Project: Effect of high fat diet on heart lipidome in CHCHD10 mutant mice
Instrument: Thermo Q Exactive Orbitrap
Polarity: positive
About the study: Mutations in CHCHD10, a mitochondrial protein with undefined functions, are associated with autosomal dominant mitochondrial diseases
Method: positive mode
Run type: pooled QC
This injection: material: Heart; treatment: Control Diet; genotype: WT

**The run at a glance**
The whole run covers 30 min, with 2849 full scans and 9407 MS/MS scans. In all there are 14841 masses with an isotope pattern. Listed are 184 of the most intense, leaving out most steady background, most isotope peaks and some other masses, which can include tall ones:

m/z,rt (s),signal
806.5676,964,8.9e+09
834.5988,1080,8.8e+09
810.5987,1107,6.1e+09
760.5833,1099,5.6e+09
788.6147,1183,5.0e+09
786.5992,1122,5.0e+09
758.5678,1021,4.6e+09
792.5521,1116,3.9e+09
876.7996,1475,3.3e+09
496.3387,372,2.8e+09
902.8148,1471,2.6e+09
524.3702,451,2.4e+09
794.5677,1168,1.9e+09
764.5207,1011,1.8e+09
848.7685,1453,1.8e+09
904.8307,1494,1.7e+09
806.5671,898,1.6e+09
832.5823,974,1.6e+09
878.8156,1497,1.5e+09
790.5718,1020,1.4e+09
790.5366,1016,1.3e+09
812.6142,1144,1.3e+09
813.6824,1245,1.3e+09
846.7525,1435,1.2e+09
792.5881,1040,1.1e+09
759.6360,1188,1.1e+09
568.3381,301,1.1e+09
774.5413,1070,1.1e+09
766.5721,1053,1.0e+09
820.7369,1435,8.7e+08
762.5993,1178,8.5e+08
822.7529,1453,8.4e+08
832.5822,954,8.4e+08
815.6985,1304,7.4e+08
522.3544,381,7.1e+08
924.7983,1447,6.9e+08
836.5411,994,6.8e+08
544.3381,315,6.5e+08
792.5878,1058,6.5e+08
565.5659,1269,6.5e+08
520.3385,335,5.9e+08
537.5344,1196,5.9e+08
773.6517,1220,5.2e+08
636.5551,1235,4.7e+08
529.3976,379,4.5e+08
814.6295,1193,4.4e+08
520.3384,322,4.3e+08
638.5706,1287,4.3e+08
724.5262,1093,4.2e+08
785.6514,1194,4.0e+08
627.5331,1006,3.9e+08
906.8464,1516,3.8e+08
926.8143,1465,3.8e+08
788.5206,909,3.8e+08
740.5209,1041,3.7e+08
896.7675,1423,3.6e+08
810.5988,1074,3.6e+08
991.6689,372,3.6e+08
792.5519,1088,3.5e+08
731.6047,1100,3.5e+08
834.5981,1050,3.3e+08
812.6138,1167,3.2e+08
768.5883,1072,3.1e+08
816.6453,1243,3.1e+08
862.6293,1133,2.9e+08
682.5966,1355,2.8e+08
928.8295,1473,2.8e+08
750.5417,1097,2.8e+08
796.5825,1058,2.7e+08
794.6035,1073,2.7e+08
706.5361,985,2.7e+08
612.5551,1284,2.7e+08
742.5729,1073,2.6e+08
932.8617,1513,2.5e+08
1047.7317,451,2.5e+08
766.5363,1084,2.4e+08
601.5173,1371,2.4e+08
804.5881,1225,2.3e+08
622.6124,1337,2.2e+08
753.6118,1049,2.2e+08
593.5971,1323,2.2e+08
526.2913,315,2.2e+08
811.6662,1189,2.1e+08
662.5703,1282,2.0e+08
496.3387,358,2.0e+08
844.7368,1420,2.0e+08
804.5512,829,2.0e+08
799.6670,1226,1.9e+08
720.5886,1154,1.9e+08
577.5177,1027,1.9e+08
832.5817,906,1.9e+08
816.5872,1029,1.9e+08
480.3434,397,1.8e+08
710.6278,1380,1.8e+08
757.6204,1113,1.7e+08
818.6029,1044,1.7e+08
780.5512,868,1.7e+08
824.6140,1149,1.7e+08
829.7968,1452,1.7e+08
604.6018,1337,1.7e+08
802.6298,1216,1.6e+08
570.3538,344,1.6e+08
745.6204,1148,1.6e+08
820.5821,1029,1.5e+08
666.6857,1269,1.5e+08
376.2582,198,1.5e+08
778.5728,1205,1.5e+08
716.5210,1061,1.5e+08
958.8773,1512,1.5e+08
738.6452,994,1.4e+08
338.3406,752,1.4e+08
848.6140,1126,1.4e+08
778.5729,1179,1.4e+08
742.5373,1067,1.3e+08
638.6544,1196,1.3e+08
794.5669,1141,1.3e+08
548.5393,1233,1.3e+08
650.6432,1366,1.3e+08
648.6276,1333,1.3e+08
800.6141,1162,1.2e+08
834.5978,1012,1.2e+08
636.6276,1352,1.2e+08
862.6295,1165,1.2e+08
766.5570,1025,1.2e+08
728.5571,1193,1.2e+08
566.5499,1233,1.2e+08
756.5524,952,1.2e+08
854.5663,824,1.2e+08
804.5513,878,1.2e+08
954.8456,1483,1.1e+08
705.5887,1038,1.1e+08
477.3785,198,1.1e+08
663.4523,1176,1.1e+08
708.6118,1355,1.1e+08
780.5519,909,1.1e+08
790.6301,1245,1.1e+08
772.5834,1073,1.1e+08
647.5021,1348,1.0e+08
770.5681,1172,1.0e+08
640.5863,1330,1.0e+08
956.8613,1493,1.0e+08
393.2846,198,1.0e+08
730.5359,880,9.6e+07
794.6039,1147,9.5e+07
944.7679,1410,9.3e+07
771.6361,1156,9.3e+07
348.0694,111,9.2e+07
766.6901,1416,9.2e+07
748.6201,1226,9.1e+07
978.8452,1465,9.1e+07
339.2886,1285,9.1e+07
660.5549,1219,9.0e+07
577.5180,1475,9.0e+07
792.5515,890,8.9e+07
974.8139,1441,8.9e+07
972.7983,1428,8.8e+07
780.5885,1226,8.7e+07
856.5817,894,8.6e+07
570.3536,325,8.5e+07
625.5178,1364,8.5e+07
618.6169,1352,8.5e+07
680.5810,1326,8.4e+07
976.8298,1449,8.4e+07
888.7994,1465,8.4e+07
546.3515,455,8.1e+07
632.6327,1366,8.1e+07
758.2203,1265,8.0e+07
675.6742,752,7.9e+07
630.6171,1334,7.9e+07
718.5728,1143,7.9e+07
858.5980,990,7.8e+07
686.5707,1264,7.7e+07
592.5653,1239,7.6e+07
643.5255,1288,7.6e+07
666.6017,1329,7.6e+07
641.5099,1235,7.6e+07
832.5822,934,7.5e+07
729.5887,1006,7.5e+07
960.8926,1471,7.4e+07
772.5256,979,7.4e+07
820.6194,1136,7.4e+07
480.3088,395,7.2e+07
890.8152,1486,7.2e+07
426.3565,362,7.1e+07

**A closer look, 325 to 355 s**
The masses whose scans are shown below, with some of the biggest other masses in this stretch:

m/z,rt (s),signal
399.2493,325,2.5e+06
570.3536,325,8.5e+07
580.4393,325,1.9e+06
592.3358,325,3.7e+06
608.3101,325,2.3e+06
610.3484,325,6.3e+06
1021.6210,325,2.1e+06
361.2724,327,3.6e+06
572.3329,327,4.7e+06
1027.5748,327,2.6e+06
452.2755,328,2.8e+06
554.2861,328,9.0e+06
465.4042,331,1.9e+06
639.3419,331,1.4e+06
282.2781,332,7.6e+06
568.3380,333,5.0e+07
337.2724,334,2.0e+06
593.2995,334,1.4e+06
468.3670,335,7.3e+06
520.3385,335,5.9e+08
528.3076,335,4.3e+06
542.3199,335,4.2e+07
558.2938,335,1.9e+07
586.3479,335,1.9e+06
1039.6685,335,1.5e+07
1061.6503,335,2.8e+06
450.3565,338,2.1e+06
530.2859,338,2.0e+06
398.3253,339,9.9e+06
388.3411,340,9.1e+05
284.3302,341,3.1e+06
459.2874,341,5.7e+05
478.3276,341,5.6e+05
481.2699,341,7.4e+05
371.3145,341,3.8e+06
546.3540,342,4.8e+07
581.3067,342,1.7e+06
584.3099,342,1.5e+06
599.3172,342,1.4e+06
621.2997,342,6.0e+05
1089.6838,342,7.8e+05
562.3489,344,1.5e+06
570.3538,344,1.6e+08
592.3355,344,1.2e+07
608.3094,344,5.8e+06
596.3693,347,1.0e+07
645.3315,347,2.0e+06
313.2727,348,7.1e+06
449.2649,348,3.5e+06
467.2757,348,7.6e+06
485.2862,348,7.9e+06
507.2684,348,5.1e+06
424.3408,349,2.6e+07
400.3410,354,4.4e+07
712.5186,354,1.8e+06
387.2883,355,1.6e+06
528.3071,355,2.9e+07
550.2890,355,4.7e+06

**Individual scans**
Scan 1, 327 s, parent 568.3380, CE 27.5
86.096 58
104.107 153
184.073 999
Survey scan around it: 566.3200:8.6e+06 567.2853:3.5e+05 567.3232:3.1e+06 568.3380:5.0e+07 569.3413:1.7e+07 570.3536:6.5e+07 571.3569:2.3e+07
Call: [M+H]+ of LPC 22:6, C30H50NO7P (rule-based lipid annotation).
Peak assignments: 86.096: C5H12N+; 104.107: C5H14NO+

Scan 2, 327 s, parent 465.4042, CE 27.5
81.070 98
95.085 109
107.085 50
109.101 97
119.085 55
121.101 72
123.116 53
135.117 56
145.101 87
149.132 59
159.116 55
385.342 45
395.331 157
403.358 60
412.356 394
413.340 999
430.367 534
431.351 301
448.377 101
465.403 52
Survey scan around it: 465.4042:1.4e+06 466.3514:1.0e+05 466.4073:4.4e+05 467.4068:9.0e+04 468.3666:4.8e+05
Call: Ion formula C28H53N2O3+; adduct and structure open. Much of the strong signal is not assigned to this ion.

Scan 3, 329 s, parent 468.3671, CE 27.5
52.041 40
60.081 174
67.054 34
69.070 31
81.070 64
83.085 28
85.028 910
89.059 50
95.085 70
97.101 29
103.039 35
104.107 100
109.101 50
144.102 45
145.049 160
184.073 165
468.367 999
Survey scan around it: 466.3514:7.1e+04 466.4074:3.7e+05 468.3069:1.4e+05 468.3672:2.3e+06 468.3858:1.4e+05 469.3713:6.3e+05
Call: CAR 20:2;O, C27H49NO5, [M+H]+; acylcarnitine by its class-specific fragments.
Peak assignments: 60.081: C3H10N+; 81.070: C6H9+; 85.028: C4H5O2+; 95.085: C7H11+; 104.107: C5H14NO+; 109.101: C8H13+; 144.102: C7H14NO2+; 145.049: C6H9O4+; 468.367: precursor

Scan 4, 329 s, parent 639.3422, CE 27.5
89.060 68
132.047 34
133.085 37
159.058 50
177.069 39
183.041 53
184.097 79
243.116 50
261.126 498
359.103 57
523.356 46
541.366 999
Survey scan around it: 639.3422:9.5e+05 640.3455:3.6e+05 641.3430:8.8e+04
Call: Precursor loses H3PO4 to 541.366. Fragments with one fitting formula: 89.060 C4H9O2+.

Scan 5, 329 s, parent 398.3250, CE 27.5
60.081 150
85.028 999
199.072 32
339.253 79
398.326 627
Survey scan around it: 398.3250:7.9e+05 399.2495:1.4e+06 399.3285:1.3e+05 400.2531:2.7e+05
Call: Level 3: CAR 16:1 | C23H43NO4 | [M+H]+.
Peak assignments: 60.081: C3H10N+; 85.028: C4H5O2+; 339.253: C20H35O4+ (loss of C3H9N); 398.326: precursor

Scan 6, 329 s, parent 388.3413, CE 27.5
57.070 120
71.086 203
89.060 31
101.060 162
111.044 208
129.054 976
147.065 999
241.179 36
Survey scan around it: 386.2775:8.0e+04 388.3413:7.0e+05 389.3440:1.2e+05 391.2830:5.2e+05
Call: Ion formula C22H46NO4+; adduct and structure open. Class: Fatty Acyls.
Peak assignments: 57.070: C4H9+; 71.086: C5H11+; 101.060: C5H9O2+; 111.044: C6H7O2+; 129.054: C6H9O3+; 147.065: C6H11O4+

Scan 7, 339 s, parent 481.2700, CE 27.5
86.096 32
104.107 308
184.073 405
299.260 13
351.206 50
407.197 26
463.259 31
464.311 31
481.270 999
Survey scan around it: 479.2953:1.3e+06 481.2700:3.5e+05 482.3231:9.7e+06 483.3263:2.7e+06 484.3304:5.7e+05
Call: Fragments with one fitting formula: 104.107 C5H14NO+, 86.096 C5H12N+. Commonly read as 104.107 (choline), though other structures fit.

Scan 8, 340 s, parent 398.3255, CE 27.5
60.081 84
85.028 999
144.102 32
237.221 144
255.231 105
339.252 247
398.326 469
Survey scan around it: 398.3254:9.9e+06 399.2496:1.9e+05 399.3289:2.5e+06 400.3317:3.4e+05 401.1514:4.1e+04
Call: Fragments are those of a acylcarnitine. Mass fits CAR 16:1, C23H43NO4, as [M+H]+.
Peak assignments: 60.081: C3H10N+; 85.028: C4H5O2+; 237.221: C16H29O+ (loss of C7H15NO3); 255.231: C16H31O2+ (loss of C7H13NO2); 339.252: C20H35O4+ (loss of C3H9N); 398.326: precursor

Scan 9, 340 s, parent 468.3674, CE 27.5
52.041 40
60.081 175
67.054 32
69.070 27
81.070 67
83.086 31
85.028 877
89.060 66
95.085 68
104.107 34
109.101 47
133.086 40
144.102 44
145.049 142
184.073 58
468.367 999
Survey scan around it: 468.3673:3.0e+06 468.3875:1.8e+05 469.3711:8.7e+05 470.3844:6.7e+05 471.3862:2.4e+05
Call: Lipid: CAR 20:2;O (C27H49NO5, [M+H]+).
Peak assignments: 60.081: C3H10N+; 81.070: C6H9+; 85.028: C4H5O2+; 95.085: C7H11+; 109.101: C8H13+; 144.102: C7H14NO2+; 145.049: C6H9O4+; 468.367: precursor

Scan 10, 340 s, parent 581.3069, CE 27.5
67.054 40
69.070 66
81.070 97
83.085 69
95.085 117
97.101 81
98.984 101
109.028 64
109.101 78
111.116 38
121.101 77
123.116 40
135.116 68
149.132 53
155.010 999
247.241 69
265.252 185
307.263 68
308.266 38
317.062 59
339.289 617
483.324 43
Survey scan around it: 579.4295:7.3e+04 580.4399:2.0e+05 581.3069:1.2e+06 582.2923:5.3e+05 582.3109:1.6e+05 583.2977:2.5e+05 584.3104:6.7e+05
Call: Tentatively the lipid LPI 18:1 (C27H51O12P, [M+H-H2O]+).
Peak assignments: 67.054: C5H7+; 69.070: C5H9+; 81.070: C6H9+; 83.085: C6H11+; 95.085: C7H11+; 97.101: C7H13+; 98.984: H4O4P+; 109.028: C6H5O2+; 109.101: C8H13+; 121.101: C9H13+; 123.116: C9H15+; 135.116: C10H15+; 149.132: C11H17+; 155.010: C3H8O5P+; 247.241: C18H31+; 265.252: C18H33O+; 307.263: C20H35O2+; 317.062: C9H18O10P+; 339.289: C21H39O3+

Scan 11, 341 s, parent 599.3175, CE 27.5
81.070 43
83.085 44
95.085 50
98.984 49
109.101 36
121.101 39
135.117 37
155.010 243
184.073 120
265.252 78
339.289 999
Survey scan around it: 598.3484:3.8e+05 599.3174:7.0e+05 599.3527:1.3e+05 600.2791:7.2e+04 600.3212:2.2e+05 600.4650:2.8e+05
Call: Appears at about the same time as scan 10, and the two masses fit one molecule, C27H51O12P, as [M+H-H2O]+ there and [M+H]+ here. That would make the ion C27H52O12P+.
Peak assignments: 81.070: C6H9+; 83.085: C6H11+; 95.085: C7H11+; 98.984: H4O4P+; 155.010: C3H8O5P+; 265.252: C18H33O+; 339.289: C21H39O3+

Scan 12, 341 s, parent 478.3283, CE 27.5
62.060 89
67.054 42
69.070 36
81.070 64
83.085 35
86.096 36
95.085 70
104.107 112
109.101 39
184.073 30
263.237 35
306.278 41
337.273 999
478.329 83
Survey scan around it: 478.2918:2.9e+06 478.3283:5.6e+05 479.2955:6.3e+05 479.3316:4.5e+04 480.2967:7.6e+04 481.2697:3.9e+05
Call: Tentatively the lipid LPC 16:0 (C24H50NO7P, [M+H-H2O]+). This ion alone may not settle the call. The spectrum may be mixed.
Peak assignments: 62.060: C2H8NO+; 67.054: C5H7+; 81.070: C6H9+; 95.085: C7H11+; 104.107: C5H14NO+; 306.278: C20H36NO+; 337.273: C21H37O3+; 478.329: precursor

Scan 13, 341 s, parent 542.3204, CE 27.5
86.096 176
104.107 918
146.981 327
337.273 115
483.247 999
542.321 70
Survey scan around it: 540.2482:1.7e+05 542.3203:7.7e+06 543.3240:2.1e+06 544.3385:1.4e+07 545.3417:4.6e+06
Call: Ion C26H50NNaO7P+, likely [M+Na]+ of C26H50NO7P; structure open.
Peak assignments: 86.096: C5H12N+; 104.107: C5H14NO+; 146.981: C2H5NaO4P+; 337.273: C21H37O3+; 483.247: C23H41NaO7P+ (loss of C3H9N); 542.321: precursor

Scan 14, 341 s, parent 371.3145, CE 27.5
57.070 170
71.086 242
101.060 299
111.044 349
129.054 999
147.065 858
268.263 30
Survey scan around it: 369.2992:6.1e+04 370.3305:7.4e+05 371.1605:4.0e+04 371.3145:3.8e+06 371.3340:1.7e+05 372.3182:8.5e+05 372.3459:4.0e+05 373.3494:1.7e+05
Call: [M+H]+ of Di(2-ethylhexyl) adipate (C22H42O4); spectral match. C(OC(=O)CCCCC(=O)OCC(CC)CCCC)C(CC)CCCC. Belongs to Lipids and lipid-like molecules / Fatty Acyls.
Peak assignments: 57.070: C4H9+ (*CCCC); 71.086: C5H11+; 101.060: C5H9O2+; 111.044: C6H7O2+; 129.054: C6H9O3+; 147.065: C6H11O4+

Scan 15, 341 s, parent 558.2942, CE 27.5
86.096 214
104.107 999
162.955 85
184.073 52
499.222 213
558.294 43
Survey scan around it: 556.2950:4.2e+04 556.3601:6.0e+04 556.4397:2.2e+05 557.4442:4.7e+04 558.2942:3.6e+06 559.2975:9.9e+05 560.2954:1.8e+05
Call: Comes out with scan 13, and the two masses fit one molecule, C26H50NO7P, as [M+Na]+ there and [M+K]+ here. Tentatively the lipid LPC 18:2 (C26H50NO7P, [M+K]+).
Peak assignments: 86.096: C5H12N+; 104.107: C5H14NO+; 162.955: C2H5KO4P+; 499.222: C23H41KO7P+ (loss of C3H9N); 558.294: precursor

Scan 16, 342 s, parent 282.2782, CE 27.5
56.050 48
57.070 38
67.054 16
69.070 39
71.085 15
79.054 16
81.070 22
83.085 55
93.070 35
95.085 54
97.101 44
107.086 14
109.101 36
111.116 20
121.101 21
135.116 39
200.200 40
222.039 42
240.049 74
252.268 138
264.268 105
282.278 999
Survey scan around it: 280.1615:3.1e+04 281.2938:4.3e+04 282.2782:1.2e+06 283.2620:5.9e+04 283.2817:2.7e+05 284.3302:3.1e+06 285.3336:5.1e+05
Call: Ion formula C18H36NO+; adduct and structure open. May be an in-source fragment.
Peak assignments: 56.050: C3H6N+; 57.070: C4H9+; 67.054: C5H7+; 69.070: C5H9+; 71.085: C5H11+; 79.054: C6H7+; 81.070: C6H9+; 83.085: C6H11+ (loss of C12H25NO); 93.070: C7H9+; 95.085: C7H11+ (loss of C11H25NO); 97.101: C7H13+ (loss of C11H23NO); 107.086: C8H11+; 109.101: C8H13+ (loss of C10H23NO); 111.116: C8H15+ (loss of C10H21NO); 121.101: C9H13+; 135.116: C10H15+; 200.200: C12H26NO+ (loss of C6H10); 252.268: C17H34N+ (loss of CH2O); 264.268: C18H34N+ (loss of H2O); 282.278: precursor

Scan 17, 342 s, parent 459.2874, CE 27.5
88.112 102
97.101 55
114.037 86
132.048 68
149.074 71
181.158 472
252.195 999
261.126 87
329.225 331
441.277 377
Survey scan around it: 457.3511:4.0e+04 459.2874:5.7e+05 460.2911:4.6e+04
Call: Precursor loses H2O to 441.277. Ranked ion formulas (unconfirmed): C23H43N2O5S+ 0.83. The first would be C23H42N2O5S as [M+H]+. Under C23H43N2O5S+: fragment formulas: 441.277 C23H41N2O4S+, 329.225 C17H33N2O2S+, 261.126 C11H21N2O3S+, 252.195 C15H26NO2+, 181.158 C12H21O+, 149.074 C5H13N2OS+, 132.048 C5H10NOS+, 114.037 C5H8NS+, 97.101 C7H13+, 88.112 C5H14N+.

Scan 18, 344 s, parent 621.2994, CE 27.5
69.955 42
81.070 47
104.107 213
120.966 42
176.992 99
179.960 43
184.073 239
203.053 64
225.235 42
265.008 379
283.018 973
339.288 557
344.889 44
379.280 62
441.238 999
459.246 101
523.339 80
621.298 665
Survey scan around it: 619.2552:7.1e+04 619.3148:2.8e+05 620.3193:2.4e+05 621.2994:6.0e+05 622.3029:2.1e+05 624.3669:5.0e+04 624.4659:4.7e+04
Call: Ion C27H51NaO12P+, likely [M+Na]+ of C27H51O12P; structure open. Class: Glycerophospholipids.
Peak assignments: 81.070: C6H9+; 176.992: C3H7NaO5P+; 203.053: C6H12NaO6+; 265.008: C6H11NaO8P+; 283.018: C6H13NaO9P+; 339.288: C21H39O3+; 379.280: C21H40NaO4+; 441.238: C21H39NaO6P+ (loss of C6H12O6); 621.298: precursor

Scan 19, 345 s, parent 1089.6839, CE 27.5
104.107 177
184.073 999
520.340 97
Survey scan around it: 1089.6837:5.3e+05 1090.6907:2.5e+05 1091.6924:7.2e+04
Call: Tentative composition C54H104N2NaO14P2+. This ion alone may not settle the call.
Peak assignments: 104.107: C5H14NO+

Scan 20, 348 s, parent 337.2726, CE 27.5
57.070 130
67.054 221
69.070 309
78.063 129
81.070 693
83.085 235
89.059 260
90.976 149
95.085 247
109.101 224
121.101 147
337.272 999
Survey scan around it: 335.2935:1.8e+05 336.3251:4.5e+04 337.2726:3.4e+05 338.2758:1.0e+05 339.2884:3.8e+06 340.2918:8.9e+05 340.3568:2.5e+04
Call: Ion formula C21H37O3+; adduct and structure open.
Peak assignments: 57.070: C4H9+; 67.054: C5H7+; 69.070: C5H9+; 81.070: C6H9+; 83.085: C6H11+; 95.085: C7H11+; 109.101: C8H13+; 121.101: C9H13+; 337.272: precursor

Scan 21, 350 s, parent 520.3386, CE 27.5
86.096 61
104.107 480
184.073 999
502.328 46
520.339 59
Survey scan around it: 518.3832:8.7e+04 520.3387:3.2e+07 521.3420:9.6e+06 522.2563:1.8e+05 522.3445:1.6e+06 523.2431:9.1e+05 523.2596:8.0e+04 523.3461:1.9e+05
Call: Comes out with scan 15, and the two masses fit one molecule, C26H50NO7P, as [M+K]+ there and [M+H]+ here. [M+H]+ of LPC 18:2, C26H50NO7P (rule-based lipid annotation).
Peak assignments: 86.096: C5H12N+; 104.107: C5H14NO+; 502.328: C26H49NO6P+ (loss of H2O); 520.339: precursor

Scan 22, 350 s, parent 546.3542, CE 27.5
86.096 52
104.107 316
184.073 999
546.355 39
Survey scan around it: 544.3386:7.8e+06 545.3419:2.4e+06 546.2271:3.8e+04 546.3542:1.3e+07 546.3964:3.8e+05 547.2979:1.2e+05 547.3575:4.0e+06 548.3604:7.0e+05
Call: Lipid: LPC 20:3 (C28H52NO7P, [M+H]+).
Peak assignments: 86.096: C5H12N+; 104.107: C5H14NO+; 546.355: precursor

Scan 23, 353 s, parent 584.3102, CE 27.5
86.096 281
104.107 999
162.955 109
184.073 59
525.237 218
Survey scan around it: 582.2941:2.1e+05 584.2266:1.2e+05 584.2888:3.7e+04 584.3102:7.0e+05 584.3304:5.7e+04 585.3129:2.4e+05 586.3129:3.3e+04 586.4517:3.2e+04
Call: Comes out with scan 22, and together they fit one molecule, C28H52NO7P, as [M+H]+ there and [M+K]+ here. Tentatively the lipid LPC 20:3 (C28H52NO7P, [M+K]+). This ion alone may not settle the call.
Peak assignments: 86.096: C5H12N+; 104.107: C5H14NO+; 162.955: C2H5KO4P+; 525.237: C25H43KO7P+ (loss of C3H9N)

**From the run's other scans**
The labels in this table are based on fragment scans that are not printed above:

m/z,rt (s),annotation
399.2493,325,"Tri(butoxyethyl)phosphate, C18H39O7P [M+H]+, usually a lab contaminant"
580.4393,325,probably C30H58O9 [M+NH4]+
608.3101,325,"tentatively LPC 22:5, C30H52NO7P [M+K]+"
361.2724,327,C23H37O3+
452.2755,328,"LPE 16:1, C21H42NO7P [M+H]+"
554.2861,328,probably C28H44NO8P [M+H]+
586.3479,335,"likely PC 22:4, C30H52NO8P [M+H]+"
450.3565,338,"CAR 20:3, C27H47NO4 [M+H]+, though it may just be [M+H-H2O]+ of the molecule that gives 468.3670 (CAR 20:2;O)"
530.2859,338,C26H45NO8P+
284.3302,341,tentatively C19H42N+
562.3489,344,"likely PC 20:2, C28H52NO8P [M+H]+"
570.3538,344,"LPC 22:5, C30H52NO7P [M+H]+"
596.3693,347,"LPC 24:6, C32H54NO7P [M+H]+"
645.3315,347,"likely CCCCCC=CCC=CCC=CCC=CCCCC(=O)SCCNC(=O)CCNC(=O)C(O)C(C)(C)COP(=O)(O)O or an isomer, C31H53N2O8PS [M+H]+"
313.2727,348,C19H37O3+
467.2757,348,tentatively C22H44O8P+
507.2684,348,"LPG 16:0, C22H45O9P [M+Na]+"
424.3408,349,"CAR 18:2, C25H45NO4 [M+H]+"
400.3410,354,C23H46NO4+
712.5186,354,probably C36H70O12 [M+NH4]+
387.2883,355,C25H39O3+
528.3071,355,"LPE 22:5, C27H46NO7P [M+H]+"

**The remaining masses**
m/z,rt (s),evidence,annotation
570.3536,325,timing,probably [M+H]+ of the molecule that gives 608.3101 (tentatively LPC 22:5)
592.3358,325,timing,probably [M+Na]+ of the molecule that gives 608.3101 (tentatively LPC 22:5)
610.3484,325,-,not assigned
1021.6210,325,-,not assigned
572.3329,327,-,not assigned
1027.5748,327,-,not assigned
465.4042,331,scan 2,probably C28H53N2O3+ (the spectrum may be mixed)
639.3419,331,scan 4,not assigned
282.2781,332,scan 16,C18H36NO+
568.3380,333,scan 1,"LPC 22:6, C30H50NO7P [M+H]+"
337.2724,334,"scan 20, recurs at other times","C21H37O3+ (perhaps background, or a peak's tail)"
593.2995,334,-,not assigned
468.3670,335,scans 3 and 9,"CAR 20:2;O, C27H49NO5 [M+H]+"
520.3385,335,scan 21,"LPC 18:2, C26H50NO7P [M+H]+"
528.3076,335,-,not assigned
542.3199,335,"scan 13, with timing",probably [M+Na]+ of the molecule that gives 520.3385 (LPC 18:2)
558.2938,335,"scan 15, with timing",probably [M+K]+ of the molecule that gives 520.3385 (LPC 18:2)
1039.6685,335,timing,probably [2M+H]+ of the molecule that gives 520.3385 (LPC 18:2)
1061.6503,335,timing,probably [2M+Na]+ of the molecule that gives 520.3385 (LPC 18:2)
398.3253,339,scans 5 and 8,"CAR 16:1, C23H43NO4 [M+H]+"
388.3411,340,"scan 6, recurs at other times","C22H46NO4+ (perhaps background, or a peak's tail)"
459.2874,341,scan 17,not assigned
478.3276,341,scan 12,"tentatively LPC 16:0, C24H50NO7P [M+H-H2O]+ (the spectrum may be mixed)"
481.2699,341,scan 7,not assigned
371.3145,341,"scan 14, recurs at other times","putatively Di(2-ethylhexyl) adipate, C22H42O4 [M+H]+, usually a lab contaminant (perhaps background, or a peak's tail)"
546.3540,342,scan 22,"LPC 20:3, C28H52NO7P [M+H]+"
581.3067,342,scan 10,"tentatively LPI 18:1, C27H51O12P [M+H-H2O]+"
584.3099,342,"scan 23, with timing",probably [M+K]+ of the molecule that gives 546.3540 (LPC 20:3)
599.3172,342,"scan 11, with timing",probably [M+H]+ of the molecule that gives 581.3067 (tentatively LPI 18:1)
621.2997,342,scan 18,probably C27H51O12P [M+Na]+
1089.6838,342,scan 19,tentatively C54H104N2NaO14P2+
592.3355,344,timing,probably [M+Na]+ of the molecule that gives 570.3538 (LPC 22:5)
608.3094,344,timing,probably [M+K]+ of the molecule that gives 570.3538 (LPC 22:5)
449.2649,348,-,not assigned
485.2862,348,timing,probably [M+H]+ of the molecule that gives 507.2684 (LPG 16:0)
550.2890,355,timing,probably [M+Na]+ of the molecule that gives 528.3071 (LPE 22:5)

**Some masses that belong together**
- At 325 s, 3 masses probably come from one molecule, tentatively LPC 22:5 (C30H52NO7P): 608.3101 [M+K]+, 570.3536 [M+H]+ and 592.3358 [M+Na]+.
- At 335 s, 5 masses probably come from one molecule, LPC 18:2 (C26H50NO7P): 520.3385 [M+H]+, 542.3199 [M+Na]+, 558.2938 [M+K]+, 1039.6685 [2M+H]+ and 1061.6503 [2M+Na]+.
- At 342 s, 2 masses probably come from one molecule, LPC 20:3 (C28H52NO7P): 546.3540 [M+H]+ and 584.3099 [M+K]+.
- At 342 s, 2 masses probably come from one molecule, tentatively LPI 18:1 (C27H51O12P): 581.3067 [M+H-H2O]+ and 599.3172 [M+H]+.
- At 344 s, 3 masses probably come from one molecule, LPC 22:5 (C30H52NO7P): 570.3538 [M+H]+, 592.3355 [M+Na]+ and 608.3094 [M+K]+.
- At 348 s, 2 masses probably come from one molecule, LPG 16:0 (C22H45O9P): 507.2684 [M+Na]+ and 485.2862 [M+H]+.
- At 355 s, 2 masses probably come from one molecule, LPE 22:5 (C27H46NO7P): 528.3071 [M+H]+ and 550.2890 [M+Na]+.